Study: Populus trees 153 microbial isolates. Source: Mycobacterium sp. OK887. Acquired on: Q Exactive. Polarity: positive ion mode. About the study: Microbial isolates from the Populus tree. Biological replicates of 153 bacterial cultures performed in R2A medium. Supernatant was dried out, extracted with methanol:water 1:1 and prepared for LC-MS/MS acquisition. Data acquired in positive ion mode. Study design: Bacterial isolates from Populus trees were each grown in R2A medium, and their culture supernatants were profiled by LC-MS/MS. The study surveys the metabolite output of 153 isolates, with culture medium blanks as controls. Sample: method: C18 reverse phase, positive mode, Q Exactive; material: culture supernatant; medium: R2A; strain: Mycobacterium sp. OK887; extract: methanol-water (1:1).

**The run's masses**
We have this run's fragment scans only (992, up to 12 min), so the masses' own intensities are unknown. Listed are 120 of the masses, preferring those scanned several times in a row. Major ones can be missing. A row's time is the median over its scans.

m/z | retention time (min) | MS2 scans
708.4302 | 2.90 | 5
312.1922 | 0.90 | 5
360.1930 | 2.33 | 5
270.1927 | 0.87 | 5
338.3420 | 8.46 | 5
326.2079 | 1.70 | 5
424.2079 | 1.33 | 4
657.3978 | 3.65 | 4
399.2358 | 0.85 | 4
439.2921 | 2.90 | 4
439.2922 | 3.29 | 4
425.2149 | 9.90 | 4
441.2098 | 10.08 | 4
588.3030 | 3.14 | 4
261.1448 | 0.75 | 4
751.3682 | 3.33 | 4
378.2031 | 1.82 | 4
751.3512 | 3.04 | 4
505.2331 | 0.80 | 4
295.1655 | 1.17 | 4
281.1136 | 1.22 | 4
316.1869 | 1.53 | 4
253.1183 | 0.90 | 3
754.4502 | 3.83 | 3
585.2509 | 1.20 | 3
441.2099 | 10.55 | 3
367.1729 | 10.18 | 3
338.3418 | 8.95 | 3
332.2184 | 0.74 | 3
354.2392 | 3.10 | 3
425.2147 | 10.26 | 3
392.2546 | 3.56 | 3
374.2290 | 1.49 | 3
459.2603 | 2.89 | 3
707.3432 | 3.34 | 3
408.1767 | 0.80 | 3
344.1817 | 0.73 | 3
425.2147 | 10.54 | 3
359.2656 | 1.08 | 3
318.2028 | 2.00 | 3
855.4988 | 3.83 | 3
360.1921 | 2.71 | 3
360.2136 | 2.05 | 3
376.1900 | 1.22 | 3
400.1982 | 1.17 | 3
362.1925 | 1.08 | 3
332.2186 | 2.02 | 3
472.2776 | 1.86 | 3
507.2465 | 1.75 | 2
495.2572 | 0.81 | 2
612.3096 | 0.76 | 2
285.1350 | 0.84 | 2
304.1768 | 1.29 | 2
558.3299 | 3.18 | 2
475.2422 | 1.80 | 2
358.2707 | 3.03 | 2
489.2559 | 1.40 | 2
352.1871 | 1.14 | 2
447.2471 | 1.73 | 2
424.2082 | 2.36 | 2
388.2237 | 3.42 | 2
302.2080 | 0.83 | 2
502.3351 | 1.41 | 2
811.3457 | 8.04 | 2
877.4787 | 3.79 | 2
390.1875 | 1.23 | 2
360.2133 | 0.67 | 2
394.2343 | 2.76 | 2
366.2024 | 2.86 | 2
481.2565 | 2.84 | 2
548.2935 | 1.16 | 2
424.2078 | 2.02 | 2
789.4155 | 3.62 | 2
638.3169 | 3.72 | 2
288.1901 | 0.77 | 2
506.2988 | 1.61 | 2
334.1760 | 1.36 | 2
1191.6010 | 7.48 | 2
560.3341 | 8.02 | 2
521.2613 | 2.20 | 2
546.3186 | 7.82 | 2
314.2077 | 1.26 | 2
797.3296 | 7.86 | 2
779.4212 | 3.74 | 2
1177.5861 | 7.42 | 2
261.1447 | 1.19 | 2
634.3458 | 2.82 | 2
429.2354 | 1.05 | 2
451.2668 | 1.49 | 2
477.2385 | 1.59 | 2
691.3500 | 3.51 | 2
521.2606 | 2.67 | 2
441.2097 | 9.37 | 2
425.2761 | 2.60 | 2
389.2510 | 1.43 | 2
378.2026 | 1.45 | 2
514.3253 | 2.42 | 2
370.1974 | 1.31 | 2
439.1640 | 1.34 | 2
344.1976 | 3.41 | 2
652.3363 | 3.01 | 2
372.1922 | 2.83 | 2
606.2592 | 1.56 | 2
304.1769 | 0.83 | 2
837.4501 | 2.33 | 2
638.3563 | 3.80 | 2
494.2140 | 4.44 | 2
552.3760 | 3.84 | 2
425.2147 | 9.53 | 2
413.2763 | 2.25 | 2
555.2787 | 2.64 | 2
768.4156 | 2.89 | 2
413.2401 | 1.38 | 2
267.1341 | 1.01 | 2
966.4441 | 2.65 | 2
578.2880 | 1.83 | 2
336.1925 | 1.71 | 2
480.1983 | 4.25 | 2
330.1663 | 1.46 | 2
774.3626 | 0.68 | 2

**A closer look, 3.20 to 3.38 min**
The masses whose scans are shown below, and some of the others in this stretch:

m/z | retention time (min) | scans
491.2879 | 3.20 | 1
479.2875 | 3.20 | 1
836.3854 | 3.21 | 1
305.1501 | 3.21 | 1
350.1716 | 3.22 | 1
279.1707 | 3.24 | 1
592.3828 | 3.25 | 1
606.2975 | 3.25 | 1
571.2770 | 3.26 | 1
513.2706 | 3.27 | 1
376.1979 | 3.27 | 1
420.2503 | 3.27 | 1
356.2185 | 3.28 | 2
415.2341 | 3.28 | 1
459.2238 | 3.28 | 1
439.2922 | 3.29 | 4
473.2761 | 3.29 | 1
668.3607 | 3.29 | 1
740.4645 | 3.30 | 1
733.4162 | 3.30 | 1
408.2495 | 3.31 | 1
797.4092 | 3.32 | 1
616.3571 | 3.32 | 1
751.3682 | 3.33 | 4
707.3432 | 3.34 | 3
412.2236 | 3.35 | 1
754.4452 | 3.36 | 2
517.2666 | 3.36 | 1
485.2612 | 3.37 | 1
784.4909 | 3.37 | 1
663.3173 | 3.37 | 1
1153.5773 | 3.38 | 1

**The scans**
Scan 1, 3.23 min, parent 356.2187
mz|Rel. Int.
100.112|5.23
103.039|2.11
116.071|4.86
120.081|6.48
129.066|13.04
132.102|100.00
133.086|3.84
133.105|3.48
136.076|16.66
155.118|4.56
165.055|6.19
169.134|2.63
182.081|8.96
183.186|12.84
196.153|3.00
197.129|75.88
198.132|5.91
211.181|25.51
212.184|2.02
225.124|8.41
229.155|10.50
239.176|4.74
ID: C17H30N3O5+; most likely C17H29N3O5 as [M+H]+. No structure assigned. A better scan would help confirm this. Confidence 0.75.
Peaks:
  100.112: C6H14N+
  116.071: C5H10NO2+
  129.066: C5H9N2O2+
  132.102: C6H14NO2+
  136.076: C8H10NO+
  155.118: C8H15N2O+
  165.055: C9H9O3+ loss of C8H21N3O2
  182.081: C9H12NO3+ loss of C8H18N2O2
  183.186: C11H23N2+ loss of C6H7NO5
  197.129: C10H17N2O2+ loss of C7H13NO3
  211.181: C12H23N2O+ loss of C5H7NO4
  225.124: C11H17N2O3+ loss of C6H13NO2
  229.155: C11H21N2O3+ loss of C6H9NO2
  239.176: C13H23N2O2+ loss of C4H7NO3

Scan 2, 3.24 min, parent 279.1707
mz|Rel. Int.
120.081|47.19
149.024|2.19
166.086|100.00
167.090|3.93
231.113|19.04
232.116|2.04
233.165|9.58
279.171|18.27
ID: The ion is C15H23N2O3+. Confidence 0.99. Class: Carboxylic acids and derivatives.
Peaks:
  166.086: C9H12NO2+ loss of C6H11NO
  231.113: C13H15N2O2+
  233.165: C14H21N2O+ loss of CH2O2
  279.171: precursor

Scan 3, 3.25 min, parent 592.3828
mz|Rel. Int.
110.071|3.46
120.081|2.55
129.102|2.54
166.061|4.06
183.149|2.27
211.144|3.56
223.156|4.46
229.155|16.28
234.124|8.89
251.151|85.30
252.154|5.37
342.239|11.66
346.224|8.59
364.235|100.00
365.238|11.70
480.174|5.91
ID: Tentatively CCC(C)C(NC(=O)C1CCCN1C(=O)C(Cc1cnc[nH]1)NC(=O)C(CC(C)C)NC(=O)C(N)CC(C)C)C(=O)O or a related isomer (C29H49N7O6, [M+H]+). Confidence 0.52. Class: Polypeptides.
Peaks:
  166.061: C7H8N3O2+
  223.156: C11H19N4O+
  229.155: C11H21N2O3+
  234.124: C12H16N3O2+
  251.151: C12H19N4O2+
  342.239: C17H32N3O4+
  346.224: C18H28N5O2+
  364.235: C18H30N5O3+

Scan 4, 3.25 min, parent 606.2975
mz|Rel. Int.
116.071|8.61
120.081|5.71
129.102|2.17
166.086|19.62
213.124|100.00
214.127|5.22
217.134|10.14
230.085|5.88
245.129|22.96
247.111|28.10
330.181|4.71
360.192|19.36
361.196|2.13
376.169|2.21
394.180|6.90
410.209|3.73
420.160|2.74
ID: C29H44N5O7S+; most likely C29H43N5O7S as [M+H]+. No structure assigned. Confidence 0.85. Class: Polypeptides.
Peaks:
  116.071: C5H10NO2+
  166.086: C9H12NO2+
  213.124: C10H17N2O3+
  217.134: C13H17N2O+
  230.085: C10H16NO3S+
  245.129: C14H17N2O2+

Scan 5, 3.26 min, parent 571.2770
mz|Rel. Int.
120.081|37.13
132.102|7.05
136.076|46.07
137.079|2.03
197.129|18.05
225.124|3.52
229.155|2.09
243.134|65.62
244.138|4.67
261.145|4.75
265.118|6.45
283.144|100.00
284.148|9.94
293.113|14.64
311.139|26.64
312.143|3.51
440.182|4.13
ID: C29H39N4O8+; most likely C29H38N4O8 as [M+H]+. No structure assigned. Confidence 1.00.
Peaks:
  132.102: C6H14NO2+
  136.076: C8H10NO+
  197.129: C10H17N2O2+
  243.134: C11H19N2O4+
  261.145: C11H21N2O5+
  265.118: C13H17N2O4+
  283.144: C17H19N2O2+
  293.113: C14H17N2O5+
  311.139: C18H19N2O3+
  440.182: C23H26N3O6+ loss of C6H13NO2
Possible structures for C29H38N4O8 [M+H]+ (probability):
  CC(C)CC(NC(=O)C(CCC(=O)O)NC(=O)C(Cc1ccc(O)cc1)NC(=O)C(N)Cc1ccccc1)C(=O)O (in silico) (0.07)
  CCC(C)C(NC(=O)C(CCC(=O)O)NC(=O)C(Cc1ccc(O)cc1)NC(=O)C(N)Cc1ccccc1)C(=O)O (in silico) (0.06)
  not listed (0.87)

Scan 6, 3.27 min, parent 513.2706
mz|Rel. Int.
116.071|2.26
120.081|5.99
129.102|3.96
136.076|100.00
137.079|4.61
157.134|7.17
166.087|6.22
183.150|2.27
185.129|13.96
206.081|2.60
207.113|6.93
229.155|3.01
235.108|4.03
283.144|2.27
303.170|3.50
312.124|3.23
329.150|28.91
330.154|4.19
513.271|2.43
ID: Low-mass fragments fit 157.134 C8H17N2O+, 136.076 C8H10NO+. Ranked ion formulas (unconfirmed): C27H37N4O6+, score 0.23. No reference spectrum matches.

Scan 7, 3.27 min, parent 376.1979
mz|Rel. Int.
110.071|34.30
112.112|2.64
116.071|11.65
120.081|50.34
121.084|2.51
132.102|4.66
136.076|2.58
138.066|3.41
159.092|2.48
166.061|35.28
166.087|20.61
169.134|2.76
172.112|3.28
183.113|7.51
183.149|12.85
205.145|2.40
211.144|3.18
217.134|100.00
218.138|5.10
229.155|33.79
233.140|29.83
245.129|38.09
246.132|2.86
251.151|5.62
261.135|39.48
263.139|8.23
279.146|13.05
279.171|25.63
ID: Best ion formula, uncertain: C18H26N5O4+. This ion alone may not settle the call. Confidence 0.71.
Peaks:
  110.071: C5H8N3+
  116.071: C5H10NO2+
  132.102: C6H14NO2+
  166.061: C7H8N3O2+
  166.087: C9H12NO2+
  183.113: C9H15N2O2+ loss of C9H11N3O2
  183.149: C10H19N2O+ loss of C8H7N3O3
  217.134: C13H17N2O+ loss of C5H9N3O3
  229.155: C11H21N2O3+ loss of C7H5N3O
  233.140: C12H17N4O+ loss of C6H9NO3
  245.129: C14H17N2O2+ loss of C4H9N3O2
  251.151: C12H19N4O2+ loss of C6H7NO2
  261.135: C13H17N4O2+ loss of C5H9NO2
  279.146: C13H19N4O3+ loss of C5H7NO
  279.171: C15H23N2O3+ loss of C3H3N3O

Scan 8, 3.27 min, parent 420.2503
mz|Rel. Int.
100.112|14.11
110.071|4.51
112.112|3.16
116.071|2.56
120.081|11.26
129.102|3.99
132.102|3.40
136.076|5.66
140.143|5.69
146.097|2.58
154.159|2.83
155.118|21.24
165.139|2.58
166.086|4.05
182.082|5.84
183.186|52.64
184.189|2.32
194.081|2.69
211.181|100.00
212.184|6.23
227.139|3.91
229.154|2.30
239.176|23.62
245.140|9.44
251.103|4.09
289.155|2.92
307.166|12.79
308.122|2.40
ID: Best ion formula, uncertain: C22H34N3O5+. Confidence 0.64.
Peaks:
  100.112: C6H14N+
  110.071: C5H8N3+
  136.076: C8H10NO+
  140.143: C9H18N+
  155.118: C8H15N2O+
  166.086: C9H12NO2+
  182.082: C9H12NO3+
  183.186: C11H23N2+
  211.181: C12H23N2O+
  239.176: C13H23N2O2+ loss of C9H11NO3
  251.103: C12H15N2O4+ loss of C10H19NO
  307.166: C16H23N2O4+ loss of C6H11NO

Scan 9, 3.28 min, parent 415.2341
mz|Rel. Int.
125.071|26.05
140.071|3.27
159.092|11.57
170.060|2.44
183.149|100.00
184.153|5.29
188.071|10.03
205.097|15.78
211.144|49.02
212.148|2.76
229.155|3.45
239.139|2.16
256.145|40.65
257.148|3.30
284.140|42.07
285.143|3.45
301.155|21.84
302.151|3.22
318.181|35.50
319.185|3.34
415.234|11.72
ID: Tentatively CC(C)CC(NC(=O)C1CCCN1)C(=O)NC(Cc1c[nH]c2ccccc12)C(=O)O or a related isomer (C22H30N4O4, [M+H]+). Confidence 0.51.
Peaks:
  125.071: C6H9N2O+
  159.092: C10H11N2+
  183.149: C10H19N2O+
  188.071: C11H10NO2+
  205.097: C11H13N2O2+
  211.144: C11H19N2O2+
  256.145: C15H18N3O+ loss of C7H13NO3
  284.140: C16H18N3O2+ loss of C6H13NO2
  301.155: C17H21N2O3+ loss of C5H10N2O
  318.181: C17H24N3O3+ loss of C5H7NO
  415.234: precursor

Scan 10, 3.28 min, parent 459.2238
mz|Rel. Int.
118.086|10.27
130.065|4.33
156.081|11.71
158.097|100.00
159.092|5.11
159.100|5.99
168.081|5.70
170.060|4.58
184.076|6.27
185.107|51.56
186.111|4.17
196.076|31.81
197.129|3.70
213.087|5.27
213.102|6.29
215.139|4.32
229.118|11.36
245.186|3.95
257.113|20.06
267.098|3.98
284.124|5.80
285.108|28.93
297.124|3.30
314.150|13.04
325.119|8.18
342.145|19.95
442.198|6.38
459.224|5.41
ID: C23H31N4O6+; most likely C23H30N4O6 as [M+H]+. No structure assigned. Confidence 1.00. Class: Carboxylic acids and derivatives.
Peaks:
  118.086: C5H12NO2+
  130.065: C9H8N+
  156.081: C11H10N+
  158.097: C11H12N+
  159.092: C10H11N2+
  168.081: C12H10N+
  170.060: C11H8NO+
  184.076: C12H10NO+
  185.107: C12H13N2+
  196.076: C13H10NO+
  213.087: C9H13N2O4+
  213.102: C13H13N2O+
  215.139: C10H19N2O3+
  229.118: C10H17N2O4+
  257.113: C11H17N2O5+
  284.124: C12H18N3O5+ loss of C11H13NO
  285.108: C12H17N2O6+ loss of C11H14N2
  314.150: C17H20N3O3+ loss of C6H11NO3
  325.119: C18H17N2O4+ loss of C5H14N2O2
  342.145: C18H20N3O4+ loss of C5H11NO2
  442.198: C23H28N3O6+ loss of NH3
  459.224: precursor

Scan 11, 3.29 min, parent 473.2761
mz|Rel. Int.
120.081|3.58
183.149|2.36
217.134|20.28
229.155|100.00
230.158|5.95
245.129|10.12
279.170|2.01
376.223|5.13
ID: C25H37N4O5+; most likely C25H36N4O5 as [M+H]+. No structure assigned. Confidence 1.00.
Peaks:
  217.134: C13H17N2O+
  229.155: C11H21N2O3+
  245.129: C14H17N2O2+
  376.223: C20H30N3O4+ loss of C5H7NO
Possible structures for C25H36N4O5 [M+H]+ (probability):
  CCC(C)C(NC(=O)C1CCCN1C(=O)C(Cc1ccccc1)NC(=O)C1CCCN1)C(=O)O (in silico) (0.19)
  CC(C)CC(NC(=O)C1CCCN1C(=O)C(Cc1ccccc1)NC(=O)C1CCCN1)C(=O)O (in silico) (0.03)
  not listed (0.78)

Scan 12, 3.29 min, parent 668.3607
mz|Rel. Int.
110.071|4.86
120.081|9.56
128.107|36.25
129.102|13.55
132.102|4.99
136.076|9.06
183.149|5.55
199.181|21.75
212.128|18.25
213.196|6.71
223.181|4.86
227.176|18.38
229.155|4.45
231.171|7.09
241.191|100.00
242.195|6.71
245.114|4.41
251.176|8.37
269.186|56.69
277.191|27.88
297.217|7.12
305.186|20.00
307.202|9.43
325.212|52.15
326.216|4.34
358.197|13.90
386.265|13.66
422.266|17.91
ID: Low-mass fragments fit 136.076 C8H10NO+, 128.107 C7H14NO+. Ranked ion formulas (unconfirmed): C29H54N3O14+, score 0.10. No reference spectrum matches.

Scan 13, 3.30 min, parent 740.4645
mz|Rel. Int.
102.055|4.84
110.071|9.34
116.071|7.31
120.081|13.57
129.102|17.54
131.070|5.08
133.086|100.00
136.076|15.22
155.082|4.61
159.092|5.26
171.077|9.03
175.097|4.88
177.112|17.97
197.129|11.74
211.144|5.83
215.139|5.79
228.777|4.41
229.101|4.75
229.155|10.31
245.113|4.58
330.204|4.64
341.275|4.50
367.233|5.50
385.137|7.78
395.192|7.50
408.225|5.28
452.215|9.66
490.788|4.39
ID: [M+NH4]+ of C32H66O17; probably HO-PEG16-OH, OCCOCCOCCOCCOCCOCCOCCOCCOCCOCCOCCOCCOCCOCCOCCOCCO or a near isomer. Confidence 0.78. Class: Organooxygen compounds.
Peaks:
  131.070: C6H11O3+
  133.086: C6H13O3+
  175.097: C8H15O4+
  177.112: C8H17O4+
  229.101: C18H13+
  367.233: C17H35O8+
  395.192: C17H31O10+
Possible structures for C32H66O17 [M+NH4]+ (probability):
  HO-PEG16-OH, OCCOCCOCCOCCOCCOCCOCCOCCOCCOCCOCCOCCOCCOCCOCCOCCO (0.27)
  not listed (0.73)

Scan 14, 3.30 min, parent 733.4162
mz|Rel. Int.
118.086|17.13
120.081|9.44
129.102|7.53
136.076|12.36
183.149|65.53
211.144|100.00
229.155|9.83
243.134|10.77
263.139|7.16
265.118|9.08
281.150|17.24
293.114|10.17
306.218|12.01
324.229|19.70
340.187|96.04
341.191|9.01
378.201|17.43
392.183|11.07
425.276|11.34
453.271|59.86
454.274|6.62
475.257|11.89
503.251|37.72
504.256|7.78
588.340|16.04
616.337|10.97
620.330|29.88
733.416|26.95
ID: C36H57N6O10+; most likely C36H56N6O10 as [M+H]+. No structure assigned. Confidence 0.97.
Peaks:
  118.086: C5H12NO2+
  136.076: C8H10NO+
  183.149: C10H19N2O+
  211.144: C11H19N2O2+
  229.155: C11H21N2O3+
  243.134: C11H19N2O4+
  263.139: C14H19N2O3+
  265.118: C13H17N2O4+
  306.218: C17H28N3O2+
  324.229: C17H30N3O3+
  340.187: C16H26N3O5+
  392.183: C19H26N3O6+
  503.251: C25H35N4O7+
  588.340: C30H46N5O7+ loss of C6H11NO3
  620.330: C30H46N5O9+ loss of C6H11NO
  733.416: precursor

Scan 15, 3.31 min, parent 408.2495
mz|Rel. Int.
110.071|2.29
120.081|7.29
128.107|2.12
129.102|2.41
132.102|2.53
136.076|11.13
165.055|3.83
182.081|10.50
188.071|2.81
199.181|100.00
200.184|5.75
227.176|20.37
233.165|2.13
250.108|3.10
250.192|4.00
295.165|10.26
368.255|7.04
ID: Tentatively Ile-Leu-Tyr, CCC(C)C(N)C(=O)NC(CC(C)C)C(=O)NC(Cc1ccc(O)cc1)C(=O)O or a related isomer (C21H33N3O5, [M+H]+). Confidence 0.52.
Peaks:
  136.076: C8H10NO+
  182.081: C9H12NO3+
  199.181: C11H23N2O+
  227.176: C12H23N2O2+ loss of C9H11NO3
  250.192: C14H24N3O+ loss of C7H10O4
  295.165: C15H23N2O4+ loss of C6H11NO

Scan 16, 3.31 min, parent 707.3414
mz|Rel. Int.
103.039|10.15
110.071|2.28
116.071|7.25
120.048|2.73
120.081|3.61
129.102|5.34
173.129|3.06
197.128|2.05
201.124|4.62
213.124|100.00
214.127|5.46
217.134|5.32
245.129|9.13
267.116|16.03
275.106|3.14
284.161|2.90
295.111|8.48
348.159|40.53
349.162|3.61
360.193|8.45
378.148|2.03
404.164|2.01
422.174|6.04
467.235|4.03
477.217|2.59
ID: C33H51N6O9S+; most likely C33H50N6O9S as [M+H]+. No structure assigned. Confidence 0.89. Class: Polypeptides.
Peaks:
  103.039: C4H7O3+
  116.071: C5H10NO2+
  201.124: C9H17N2O3+
  213.124: C10H17N2O3+
  217.134: C13H17N2O+
  245.129: C14H17N2O2+
  422.174: C20H28N3O5S+
Possible structures for C33H50N6O9S [M+H]+ (probability):
  CC(C)C(NC(=O)C(N)C(C)O)C(=O)NC(CCS(C)=O)C(=O)NC(Cc1ccccc1)C(=O)N1CCCC1C(=O)N1CCCC1C(=O)O (in silico) (0.11)
  not listed (0.89)

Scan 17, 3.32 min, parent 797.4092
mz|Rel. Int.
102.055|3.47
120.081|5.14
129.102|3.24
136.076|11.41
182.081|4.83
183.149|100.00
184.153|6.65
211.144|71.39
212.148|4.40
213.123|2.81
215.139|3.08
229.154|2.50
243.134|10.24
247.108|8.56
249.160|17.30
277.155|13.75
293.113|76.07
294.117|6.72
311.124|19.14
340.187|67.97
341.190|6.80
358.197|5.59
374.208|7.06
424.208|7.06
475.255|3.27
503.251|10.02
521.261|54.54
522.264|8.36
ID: C40H57N6O11+; most likely C40H56N6O11 as [M+H]+. No structure assigned. Confidence 0.80.
Peaks:
  136.076: C8H10NO+
  182.081: C9H12NO3+
  183.149: C10H19N2O+
  211.144: C11H19N2O2+
  243.134: C11H19N2O4+
  247.108: C13H15N2O3+
  249.160: C14H21N2O2+
  277.155: C15H21N2O3+
  293.113: C14H17N2O5+
  340.187: C16H26N3O5+
  358.197: C16H28N3O6+
  374.208: C20H28N3O4+
  521.261: C25H37N4O8+

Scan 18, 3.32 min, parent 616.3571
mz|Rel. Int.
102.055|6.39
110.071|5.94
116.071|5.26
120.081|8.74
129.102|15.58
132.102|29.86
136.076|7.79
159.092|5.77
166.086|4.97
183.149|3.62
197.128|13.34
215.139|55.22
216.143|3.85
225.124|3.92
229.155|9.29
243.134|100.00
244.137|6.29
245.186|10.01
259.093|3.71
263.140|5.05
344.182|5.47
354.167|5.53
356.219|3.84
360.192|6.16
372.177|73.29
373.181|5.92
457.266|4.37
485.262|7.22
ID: C28H50N5O10+; most likely C28H49N5O10 as [M+H]+. No structure assigned. Confidence 0.92.
Peaks:
  102.055: C4H8NO2+
  110.071: C5H8N3+
  116.071: C5H10NO2+
  132.102: C6H14NO2+
  136.076: C8H10NO+
  159.092: C10H11N2+
  166.086: C9H12NO2+
  197.128: C10H17N2O2+
  215.139: C10H19N2O3+
  229.155: C11H21N2O3+
  243.134: C11H19N2O4+
  245.186: C12H25N2O3+
  263.140: C14H19N2O3+
  344.182: C15H26N3O6+
  354.167: C16H24N3O6+
  372.177: C16H26N3O7+
  457.266: C21H37N4O7+ loss of C7H13NO3
  485.262: C22H37N4O8+ loss of C6H13NO2

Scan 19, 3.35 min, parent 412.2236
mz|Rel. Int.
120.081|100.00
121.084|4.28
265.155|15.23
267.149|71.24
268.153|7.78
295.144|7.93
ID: [M+H]+ of C23H29N3O4; probably Phe-Phe-Val, CC(C)C(NC(=O)C(Cc1ccccc1)NC(=O)C(N)Cc1ccccc1)C(=O)O or a near isomer. Confidence 0.73. Class: Carboxylic acids and derivatives.
Peaks:
  265.155: C14H21N2O3+ loss of C9H9NO
  267.149: C17H19N2O+ loss of C6H11NO3
  295.144: C18H19N2O2+ loss of C5H11NO2

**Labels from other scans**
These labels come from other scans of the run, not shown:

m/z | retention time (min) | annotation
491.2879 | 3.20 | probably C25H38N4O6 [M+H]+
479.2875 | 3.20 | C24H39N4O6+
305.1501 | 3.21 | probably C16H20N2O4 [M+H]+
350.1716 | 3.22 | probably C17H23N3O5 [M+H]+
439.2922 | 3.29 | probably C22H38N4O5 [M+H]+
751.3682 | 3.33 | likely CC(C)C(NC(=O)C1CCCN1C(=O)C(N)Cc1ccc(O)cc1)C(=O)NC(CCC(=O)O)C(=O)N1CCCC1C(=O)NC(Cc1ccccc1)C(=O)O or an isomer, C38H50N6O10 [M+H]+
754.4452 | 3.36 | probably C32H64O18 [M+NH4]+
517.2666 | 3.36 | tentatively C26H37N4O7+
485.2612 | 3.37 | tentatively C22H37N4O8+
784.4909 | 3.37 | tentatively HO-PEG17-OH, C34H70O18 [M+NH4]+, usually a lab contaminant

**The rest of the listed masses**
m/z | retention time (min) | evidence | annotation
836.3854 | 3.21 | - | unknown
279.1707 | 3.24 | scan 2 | C15H23N2O3+
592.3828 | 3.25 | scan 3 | tentatively CCC(C)C(NC(=O)C1CCCN1C(=O)C(Cc1cnc[nH]1)NC(=O)C(CC(C)C)NC(=O)C(N)CC(C)C)C(=O)O or an isomer, C29H49N7O6 [M+H]+
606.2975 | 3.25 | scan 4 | probably C29H43N5O7S [M+H]+
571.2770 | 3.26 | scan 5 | probably C29H38N4O8 [M+H]+
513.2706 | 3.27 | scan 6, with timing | probably [M+Na]+ of the molecule that gives 491.2879 (C25H38N4O6)
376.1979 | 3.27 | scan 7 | tentatively C18H26N5O4+
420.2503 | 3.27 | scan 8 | tentatively C22H34N3O5+
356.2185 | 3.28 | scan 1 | probably C17H29N3O5 [M+H]+
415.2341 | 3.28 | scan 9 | tentatively CC(C)CC(NC(=O)C1CCCN1)C(=O)NC(Cc1c[nH]c2ccccc12)C(=O)O or an isomer, C22H30N4O4 [M+H]+
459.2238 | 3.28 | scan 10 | probably C23H30N4O6 [M+H]+
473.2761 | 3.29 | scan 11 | probably C25H36N4O5 [M+H]+
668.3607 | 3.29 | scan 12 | unknown
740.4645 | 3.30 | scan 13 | likely HO-PEG16-OH or an isomer, C32H66O17 [M+NH4]+, usually a lab contaminant
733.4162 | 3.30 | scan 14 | probably C36H56N6O10 [M+H]+
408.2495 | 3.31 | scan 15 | tentatively Ile-Leu-Tyr or an isomer, C21H33N3O5 [M+H]+
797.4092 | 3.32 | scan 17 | probably C40H56N6O11 [M+H]+
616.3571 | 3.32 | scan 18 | probably C28H49N5O10 [M+H]+
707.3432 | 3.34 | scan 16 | probably C33H50N6O9S [M+H]+
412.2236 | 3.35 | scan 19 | likely Phe-Phe-Val or an isomer, C23H29N3O4 [M+H]+
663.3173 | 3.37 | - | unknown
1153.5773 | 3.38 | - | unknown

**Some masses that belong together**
- At 3.20 min, 2 masses probably come from one molecule, C25H38N4O6: 491.2879 [M+H]+ and 513.2706 [M+Na]+.